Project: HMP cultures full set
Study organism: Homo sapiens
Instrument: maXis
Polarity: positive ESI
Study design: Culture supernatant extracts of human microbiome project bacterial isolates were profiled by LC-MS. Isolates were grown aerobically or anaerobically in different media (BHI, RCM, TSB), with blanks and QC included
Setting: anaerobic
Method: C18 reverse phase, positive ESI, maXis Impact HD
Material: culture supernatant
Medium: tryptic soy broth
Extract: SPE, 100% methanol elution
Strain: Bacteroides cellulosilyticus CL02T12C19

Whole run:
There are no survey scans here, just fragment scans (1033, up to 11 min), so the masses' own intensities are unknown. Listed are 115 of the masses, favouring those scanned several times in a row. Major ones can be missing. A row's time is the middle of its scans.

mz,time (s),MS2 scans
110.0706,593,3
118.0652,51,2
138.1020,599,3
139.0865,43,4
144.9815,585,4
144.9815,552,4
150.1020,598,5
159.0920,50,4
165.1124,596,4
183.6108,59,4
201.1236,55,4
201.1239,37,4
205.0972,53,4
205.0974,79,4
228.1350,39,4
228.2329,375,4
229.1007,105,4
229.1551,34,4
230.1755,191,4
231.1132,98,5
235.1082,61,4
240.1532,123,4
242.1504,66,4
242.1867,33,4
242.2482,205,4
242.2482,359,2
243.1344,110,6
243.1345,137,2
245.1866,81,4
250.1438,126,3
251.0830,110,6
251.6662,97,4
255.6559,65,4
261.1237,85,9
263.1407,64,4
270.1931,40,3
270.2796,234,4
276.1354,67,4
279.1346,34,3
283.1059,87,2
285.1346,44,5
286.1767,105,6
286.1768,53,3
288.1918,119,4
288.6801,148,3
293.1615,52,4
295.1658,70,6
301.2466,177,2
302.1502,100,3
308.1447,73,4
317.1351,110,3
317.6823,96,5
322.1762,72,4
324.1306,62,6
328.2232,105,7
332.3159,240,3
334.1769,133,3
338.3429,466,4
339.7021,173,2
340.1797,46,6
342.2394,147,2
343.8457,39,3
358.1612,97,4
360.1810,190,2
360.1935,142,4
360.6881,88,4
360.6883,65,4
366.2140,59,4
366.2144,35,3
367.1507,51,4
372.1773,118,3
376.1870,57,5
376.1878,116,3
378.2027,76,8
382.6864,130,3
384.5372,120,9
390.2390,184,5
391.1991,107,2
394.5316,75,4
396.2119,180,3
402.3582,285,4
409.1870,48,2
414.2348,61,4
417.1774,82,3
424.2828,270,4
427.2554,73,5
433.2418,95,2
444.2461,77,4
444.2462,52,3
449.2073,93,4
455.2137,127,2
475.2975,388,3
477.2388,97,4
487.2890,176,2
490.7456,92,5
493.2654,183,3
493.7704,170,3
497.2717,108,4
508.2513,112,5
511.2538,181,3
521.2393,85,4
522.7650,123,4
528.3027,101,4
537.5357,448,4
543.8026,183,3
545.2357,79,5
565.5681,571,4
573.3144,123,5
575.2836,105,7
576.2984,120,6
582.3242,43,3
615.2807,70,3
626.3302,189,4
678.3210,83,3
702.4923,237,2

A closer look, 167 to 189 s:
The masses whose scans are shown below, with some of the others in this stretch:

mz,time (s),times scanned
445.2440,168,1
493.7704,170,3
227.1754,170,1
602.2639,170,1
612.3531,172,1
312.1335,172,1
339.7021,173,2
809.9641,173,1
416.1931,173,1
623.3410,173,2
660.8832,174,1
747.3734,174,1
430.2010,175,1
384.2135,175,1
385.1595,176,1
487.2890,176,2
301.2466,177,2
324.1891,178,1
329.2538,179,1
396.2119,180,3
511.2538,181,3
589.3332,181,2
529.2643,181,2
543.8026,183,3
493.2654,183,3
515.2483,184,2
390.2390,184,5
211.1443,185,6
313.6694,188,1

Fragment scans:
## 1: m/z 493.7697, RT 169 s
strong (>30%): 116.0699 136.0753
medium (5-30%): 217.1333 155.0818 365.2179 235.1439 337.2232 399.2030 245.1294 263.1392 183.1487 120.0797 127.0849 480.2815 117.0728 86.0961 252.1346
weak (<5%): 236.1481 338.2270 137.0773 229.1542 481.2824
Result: Fragments with one fitting formula: 116.0699 C5H10NO2+, 86.0961 C5H12N+. Formula: undetermined. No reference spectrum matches.

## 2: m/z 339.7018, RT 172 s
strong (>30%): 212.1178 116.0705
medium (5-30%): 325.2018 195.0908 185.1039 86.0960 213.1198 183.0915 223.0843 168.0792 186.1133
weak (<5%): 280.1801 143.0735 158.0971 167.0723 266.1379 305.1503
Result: Fragments with one fitting formula: 116.0705 C5H10NO2+, 86.0960 C5H12N+. Formula: undetermined. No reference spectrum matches.

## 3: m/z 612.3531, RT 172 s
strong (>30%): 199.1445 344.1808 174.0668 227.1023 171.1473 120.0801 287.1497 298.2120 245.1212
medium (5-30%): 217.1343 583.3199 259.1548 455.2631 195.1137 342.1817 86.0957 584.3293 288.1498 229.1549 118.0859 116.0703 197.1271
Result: Fragments with one fitting formula: 120.0801 C8H10N+, 118.0859 C5H12NO2+, 116.0703 C5H10NO2+, 86.0957 C5H12N+. Formula: undetermined. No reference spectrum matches.

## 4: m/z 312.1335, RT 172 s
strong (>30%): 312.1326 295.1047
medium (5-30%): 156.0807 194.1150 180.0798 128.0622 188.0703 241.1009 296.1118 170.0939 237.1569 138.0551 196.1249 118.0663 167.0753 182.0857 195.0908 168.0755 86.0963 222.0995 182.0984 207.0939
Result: Ion C17H18N3O3+, likely [M+H]+ of C17H17N3O3; structure open. Confidence 0.87.
Peaks: 86.0963 C5H12N+; 128.0622 C10H8+•; 138.0551 C7H8NO2+; 156.0807 C11H10N+; 168.0755 C7H10N3O2+; 180.0798 C13H10N+; 188.0703 C11H10NO2+; 195.0908 C13H11N2+; 295.1047 C17H15N2O3+; 312.1326 precursor

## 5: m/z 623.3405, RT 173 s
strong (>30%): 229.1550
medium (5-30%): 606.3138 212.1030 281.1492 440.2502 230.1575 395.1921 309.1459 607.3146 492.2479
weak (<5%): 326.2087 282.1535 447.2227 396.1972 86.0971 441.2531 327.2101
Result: Ion C29H47N6O9+, likely [M+H]+ of C29H46N6O9; structure open. Confidence 0.80.
Peaks: 212.1030 C9H14N3O3+; 229.1550 C11H21N2O3+; 395.1921 C18H27N4O6+; 606.3138 C29H44N5O9+

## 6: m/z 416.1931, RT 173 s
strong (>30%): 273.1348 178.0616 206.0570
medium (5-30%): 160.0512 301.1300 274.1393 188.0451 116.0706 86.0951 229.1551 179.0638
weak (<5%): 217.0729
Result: Ion C20H26N5O5+, likely [M+H]+ of C20H25N5O5; structure open. Confidence 0.92. Class: Carboxylic acids and derivatives.
Peaks: 86.0951 C5H12N+; 116.0706 C5H10NO2+; 178.0616 C8H8N3O2+; 188.0451 C9H6N3O2+; 229.1551 C11H21N2O3+; 273.1348 C14H17N4O2+; 301.1300 C15H17N4O3+

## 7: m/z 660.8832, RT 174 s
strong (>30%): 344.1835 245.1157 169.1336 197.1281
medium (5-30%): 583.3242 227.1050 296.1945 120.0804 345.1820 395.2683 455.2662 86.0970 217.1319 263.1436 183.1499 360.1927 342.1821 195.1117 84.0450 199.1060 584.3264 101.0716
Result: Fragments with one fitting formula: 120.0804 C8H10N+, 101.0716 C4H9N2O+, 86.0970 C5H12N+, 84.0450 C4H6NO+. Formula: undetermined. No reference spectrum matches.

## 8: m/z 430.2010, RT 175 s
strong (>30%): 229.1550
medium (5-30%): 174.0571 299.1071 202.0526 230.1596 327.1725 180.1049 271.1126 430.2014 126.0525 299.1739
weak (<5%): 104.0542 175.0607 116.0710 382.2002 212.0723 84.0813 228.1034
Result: Ion C19H32N3O6S+, likely [M+H]+ of C19H31N3O6S; structure open. Confidence 0.87. Class: Carboxylic acids and derivatives.
Peaks: 174.0571 C7H12NO2S+; 180.1049 C7H18NO2S+; 202.0526 C8H12NO3S+; 229.1550 C11H21N2O3+; 271.1126 C17H19OS+; 299.1739 C18H23N2O2+; 327.1725 C16H27N2O3S+; 430.2014 precursor

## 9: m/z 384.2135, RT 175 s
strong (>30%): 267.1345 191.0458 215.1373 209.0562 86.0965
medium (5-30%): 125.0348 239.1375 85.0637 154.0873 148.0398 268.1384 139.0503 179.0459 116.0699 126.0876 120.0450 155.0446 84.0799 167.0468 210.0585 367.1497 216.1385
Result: Best ion formula, uncertain: C18H30N3O6+. A better scan would help confirm this. Confidence 0.81.
Peaks: 84.0799 C5H10N+; 85.0637 C5H9O+; 86.0965 C5H12N+; 116.0699 C5H10NO2+; 120.0450 C7H6NO+; 125.0348 C5H5N2O2+; 139.0503 C6H7N2O2+; 148.0398 C8H6NO2+; 155.0446 C6H7N2O3+; 179.0459 C8H7N2O3+; 191.0458 C9H7N2O3+; 209.0562 C9H9N2O4+; 215.1373 C10H19N2O3+; 239.1375 C12H19N2O3+; 267.1345 C13H19N2O4+

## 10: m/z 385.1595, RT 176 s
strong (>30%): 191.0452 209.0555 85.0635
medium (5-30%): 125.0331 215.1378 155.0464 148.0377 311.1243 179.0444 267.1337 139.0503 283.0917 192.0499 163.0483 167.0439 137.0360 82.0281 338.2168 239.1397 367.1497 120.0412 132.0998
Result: Best ion formula, uncertain: C17H25N2O8+. This spectrum alone may not be enough to confirm it. Confidence 0.66.
Peaks: 82.0281 C4H4NO+; 85.0635 C5H9O+; 125.0331 C5H5N2O2+; 139.0503 C6H7N2O2+; 167.0439 C7H7N2O3+; 179.0444 C8H7N2O3+; 191.0452 C9H7N2O3+; 209.0555 C9H9N2O4+; 215.1378 C10H19N2O3+; 239.1397 C12H19N2O3+; 267.1337 C13H19N2O4+; 283.0917 C12H15N2O6+; 311.1243 C14H19N2O6+; 367.1497 C17H23N2O7+

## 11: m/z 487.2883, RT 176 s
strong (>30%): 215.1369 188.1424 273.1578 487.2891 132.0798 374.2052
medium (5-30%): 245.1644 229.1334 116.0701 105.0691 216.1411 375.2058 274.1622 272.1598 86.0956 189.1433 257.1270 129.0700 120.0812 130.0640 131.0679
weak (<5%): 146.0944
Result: Ion C26H39N4O5+, likely [M+H]+ of C26H38N4O5; structure open. Confidence 0.76.
Peaks: 86.0956 C5H12N+; 105.0691 C8H9+; 116.0701 C5H10NO2+; 120.0812 C8H10N+; 129.0700 C10H9+; 130.0640 C9H8N+; 132.0798 C9H10N+; 188.1424 C13H18N+; 215.1369 C10H19N2O3+; 229.1334 C14H17N2O+; 245.1644 C15H21N2O+; 257.1270 C15H17N2O2+; 272.1598 C12H22N3O4+; 273.1578 C16H21N2O2+; 374.2052 C20H28N3O4+; 487.2891 precursor

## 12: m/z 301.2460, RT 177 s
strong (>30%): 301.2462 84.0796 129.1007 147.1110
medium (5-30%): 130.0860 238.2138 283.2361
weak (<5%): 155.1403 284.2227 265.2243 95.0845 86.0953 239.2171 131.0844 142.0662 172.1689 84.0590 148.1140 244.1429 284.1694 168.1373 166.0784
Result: [M+H]+ of C16H32N2O3; best candidate, uncertain: Lys-C10:0, CCCCCCCCCC(=O)NC(CCCCN)C(=O)O. Confidence 0.63. Class: Carboxylic acids and derivatives.
Chance of each structure for C16H32N2O3 [M+H]+: Lys-C10:0, CCCCCCCCCC(=O)NC(CCCCN)C(=O)O 0.63; none of these 0.37
Peaks: 84.0796 C5H10N+; 86.0953 C5H12N+; 95.0845 C7H11+; 129.1007 C6H13N2O+; 130.0860 C6H12NO2+; 131.0844 C10H11+; 172.1689 C10H22NO+; 283.2361 C16H31N2O2+; 284.2227 C16H30NO3+; 301.2462 precursor

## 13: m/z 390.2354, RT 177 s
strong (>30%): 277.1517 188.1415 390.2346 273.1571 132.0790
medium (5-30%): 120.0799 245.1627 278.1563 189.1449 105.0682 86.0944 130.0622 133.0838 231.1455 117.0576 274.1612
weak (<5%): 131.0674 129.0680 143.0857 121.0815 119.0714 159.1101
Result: Best ion formula, uncertain: C21H32N3O4+. Confidence 0.78.
Peaks: 120.0799 C8H10N+; 143.0857 C11H11+; 188.1415 C13H18N+; 245.1627 C15H21N2O+; 273.1571 C16H21N2O2+; 390.2346 precursor

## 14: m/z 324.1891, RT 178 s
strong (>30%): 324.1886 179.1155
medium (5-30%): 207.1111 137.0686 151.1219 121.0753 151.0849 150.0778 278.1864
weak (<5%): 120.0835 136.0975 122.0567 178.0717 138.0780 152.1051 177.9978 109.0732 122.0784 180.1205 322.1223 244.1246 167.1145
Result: Ion C16H26N3O4+, likely [M+H]+ of C16H25N3O4; structure open. Confidence 0.86.
Peaks: 121.0753 C7H9N2+; 136.0975 C5H14NO3+; 150.0778 C8H10N2O+•; 151.1219 C9H15N2+; 207.1111 C11H15N2O2+; 278.1864 C15H24N3O2+; 324.1886 precursor

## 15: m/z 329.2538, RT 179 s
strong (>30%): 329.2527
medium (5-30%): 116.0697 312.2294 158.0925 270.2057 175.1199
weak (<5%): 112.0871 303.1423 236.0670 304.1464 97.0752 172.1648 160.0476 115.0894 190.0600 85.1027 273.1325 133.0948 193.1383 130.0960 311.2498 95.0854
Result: Ion C16H33N4O3+, likely [M+H]+ of C16H32N4O3; structure open.

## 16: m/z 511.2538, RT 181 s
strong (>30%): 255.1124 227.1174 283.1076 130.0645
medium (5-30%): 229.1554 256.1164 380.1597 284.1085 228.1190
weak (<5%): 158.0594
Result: Ion C27H35N4O6+, likely [M+H]+ of C27H34N4O6; structure open. Confidence 0.96.
Peaks: 130.0645 C9H8N+; 227.1174 C14H15N2O+; 229.1554 C11H21N2O3+; 255.1124 C15H15N2O2+; 283.1076 C16H15N2O3+; 380.1597 C21H22N3O4+

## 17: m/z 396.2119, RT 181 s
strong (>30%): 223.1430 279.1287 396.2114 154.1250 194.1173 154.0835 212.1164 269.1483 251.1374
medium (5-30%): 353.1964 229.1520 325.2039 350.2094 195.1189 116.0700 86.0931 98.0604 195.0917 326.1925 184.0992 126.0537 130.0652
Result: Ion C19H30N3O6+, likely [M+H]+ of C19H29N3O6; structure open. A better scan would help confirm this. Confidence 0.71.
Peaks: 98.0604 C5H8NO+; 116.0700 C5H10NO2+; 126.0537 C6H8NO2+; 130.0652 C9H8N+; 184.0992 C12H12N2+•; 194.1173 C11H16NO2+; 195.0917 C13H11N2+; 212.1164 C13H14N3+; 223.1430 C12H19N2O2+; 251.1374 C13H19N2O3+; 269.1483 C13H21N2O4+; 396.2114 precursor

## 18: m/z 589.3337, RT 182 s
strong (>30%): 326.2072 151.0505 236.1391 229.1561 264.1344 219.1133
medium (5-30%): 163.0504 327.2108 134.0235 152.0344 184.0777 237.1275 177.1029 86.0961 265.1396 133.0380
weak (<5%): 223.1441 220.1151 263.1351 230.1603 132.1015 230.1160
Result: Ion C29H45N6O7+, likely [M+H]+ of C29H44N6O7; structure open. Confidence 0.92.
Peaks: 86.0961 C5H12N+; 134.0235 C7H4NO2+; 151.0505 C7H7N2O2+; 152.0344 C7H6NO3+; 163.0504 C8H7N2O2+; 177.1029 C10H13N2O+; 219.1133 C12H15N2O2+; 229.1561 C14H19N3+•; 236.1391 C12H18N3O2+; 237.1275 C17H17O+; 264.1344 C13H18N3O3+; 326.2072 C16H28N3O4+

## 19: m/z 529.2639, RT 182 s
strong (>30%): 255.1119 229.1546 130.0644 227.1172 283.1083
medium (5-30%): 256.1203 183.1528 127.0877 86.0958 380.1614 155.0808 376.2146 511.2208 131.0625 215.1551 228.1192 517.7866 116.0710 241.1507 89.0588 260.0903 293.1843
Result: Best ion formula, uncertain: C27H37N4O7+. Another ion of the same compound would help confirm this. Confidence 0.83.
Peaks: 86.0958 C5H12N+; 116.0710 C5H10NO2+; 130.0644 C9H8N+; 155.0808 C7H11N2O2+; 215.1551 C14H19N2+; 227.1172 C14H15N2O+; 229.1546 C11H21N2O3+; 241.1507 C7H21N4O5+; 255.1119 C15H15N2O2+; 256.1203 C15H16N2O2+•; 260.0903 C14H14NO4+; 283.1083 C16H15N2O3+; 293.1843 C16H25N2O3+; 376.2146 C24H28N2O2+•

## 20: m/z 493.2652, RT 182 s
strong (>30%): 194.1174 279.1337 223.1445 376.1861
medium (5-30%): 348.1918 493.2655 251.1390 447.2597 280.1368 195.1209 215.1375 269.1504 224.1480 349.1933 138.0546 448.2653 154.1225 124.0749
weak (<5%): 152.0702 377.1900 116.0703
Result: Ion C24H37N4O7+, likely [M+H]+ of C24H36N4O7; structure open. Confidence 0.87.
Peaks: 124.0749 C7H10NO+; 138.0546 C7H8NO2+; 152.0702 C8H10NO2+; 154.1225 C9H16NO+; 194.1174 C11H16NO2+; 215.1375 C10H19N2O3+; 223.1445 C12H19N2O2+; 251.1390 C13H19N2O3+; 269.1504 C13H21N2O4+; 279.1337 C14H19N2O4+; 348.1918 C18H26N3O4+; 376.1861 C19H26N3O5+; 447.2597 C23H35N4O5+; 493.2655 precursor

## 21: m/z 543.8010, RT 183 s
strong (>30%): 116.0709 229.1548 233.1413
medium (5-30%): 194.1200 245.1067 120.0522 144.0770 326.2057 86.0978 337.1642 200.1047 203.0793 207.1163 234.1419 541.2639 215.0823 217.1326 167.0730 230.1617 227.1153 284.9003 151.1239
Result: Fragments with one fitting formula: 151.1239 C9H15N2+, 116.0709 C5H10NO2+. Formula: undetermined. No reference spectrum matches.

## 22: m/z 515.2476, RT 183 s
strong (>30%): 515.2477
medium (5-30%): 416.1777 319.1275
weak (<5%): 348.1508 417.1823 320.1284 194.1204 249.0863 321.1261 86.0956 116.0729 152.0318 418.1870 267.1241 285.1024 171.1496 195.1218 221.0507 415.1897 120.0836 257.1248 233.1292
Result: Appears at about the same time as scan 20, and the two masses fit one molecule, C24H36N4O7, as [M+H]+ there and [M+Na]+ here. So this ion is probably C24H36N4NaO7+.
Peaks: 86.0956 C5H12N+; 152.0318 C5H7NNaO3+; 171.1496 C9H19N2O+; 221.0507 C5H9N4O6+; 348.1508 C15H23N3NaO5+; 515.2477 precursor

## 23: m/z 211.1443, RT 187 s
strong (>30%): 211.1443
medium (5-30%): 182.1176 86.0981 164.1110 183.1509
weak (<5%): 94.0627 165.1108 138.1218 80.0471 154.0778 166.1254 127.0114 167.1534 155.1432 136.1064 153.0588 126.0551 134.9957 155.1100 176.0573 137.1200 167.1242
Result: Ion C11H19N2O2+, likely [M+H]+ of C11H18N2O2; structure open.

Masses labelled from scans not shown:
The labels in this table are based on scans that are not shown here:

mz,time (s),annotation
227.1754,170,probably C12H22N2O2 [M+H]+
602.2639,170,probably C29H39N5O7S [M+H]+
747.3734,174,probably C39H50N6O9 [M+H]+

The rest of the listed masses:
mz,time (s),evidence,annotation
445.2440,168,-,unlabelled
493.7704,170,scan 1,unlabelled
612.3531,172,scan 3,unlabelled
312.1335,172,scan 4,probably C17H17N3O3 [M+H]+
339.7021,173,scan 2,unlabelled
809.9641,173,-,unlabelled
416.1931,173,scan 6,probably C20H25N5O5 [M+H]+
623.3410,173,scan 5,probably C29H46N6O9 [M+H]+
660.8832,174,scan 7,unlabelled
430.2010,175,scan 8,probably C19H31N3O6S [M+H]+
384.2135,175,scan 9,tentatively C18H30N3O6+
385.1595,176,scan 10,tentatively C17H25N2O8+
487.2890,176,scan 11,probably C26H38N4O5 [M+H]+
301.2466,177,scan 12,"tentatively Lys-C10:0, C16H32N2O3 [M+H]+"
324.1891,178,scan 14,probably C16H25N3O4 [M+H]+
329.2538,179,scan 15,probably C16H32N4O3 [M+H]+
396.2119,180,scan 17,probably C19H29N3O6 [M+H]+
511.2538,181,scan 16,probably C27H34N4O6 [M+H]+
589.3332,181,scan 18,probably C29H44N6O7 [M+H]+
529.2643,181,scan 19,tentatively C27H37N4O7+
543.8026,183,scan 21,unlabelled
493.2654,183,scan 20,probably C24H36N4O7 [M+H]+
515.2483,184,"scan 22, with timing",probably [M+Na]+ of the molecule that gives 493.2654 (C24H36N4O7)
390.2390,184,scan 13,tentatively C21H32N3O4+
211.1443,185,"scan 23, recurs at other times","probably C11H18N2O2 [M+H]+ (perhaps background, or a peak's tail)"
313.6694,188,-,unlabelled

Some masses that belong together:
- At 183 s, 2 masses probably come from one molecule, C24H36N4O7: 493.2654 [M+H]+ and 515.2483 [M+Na]+.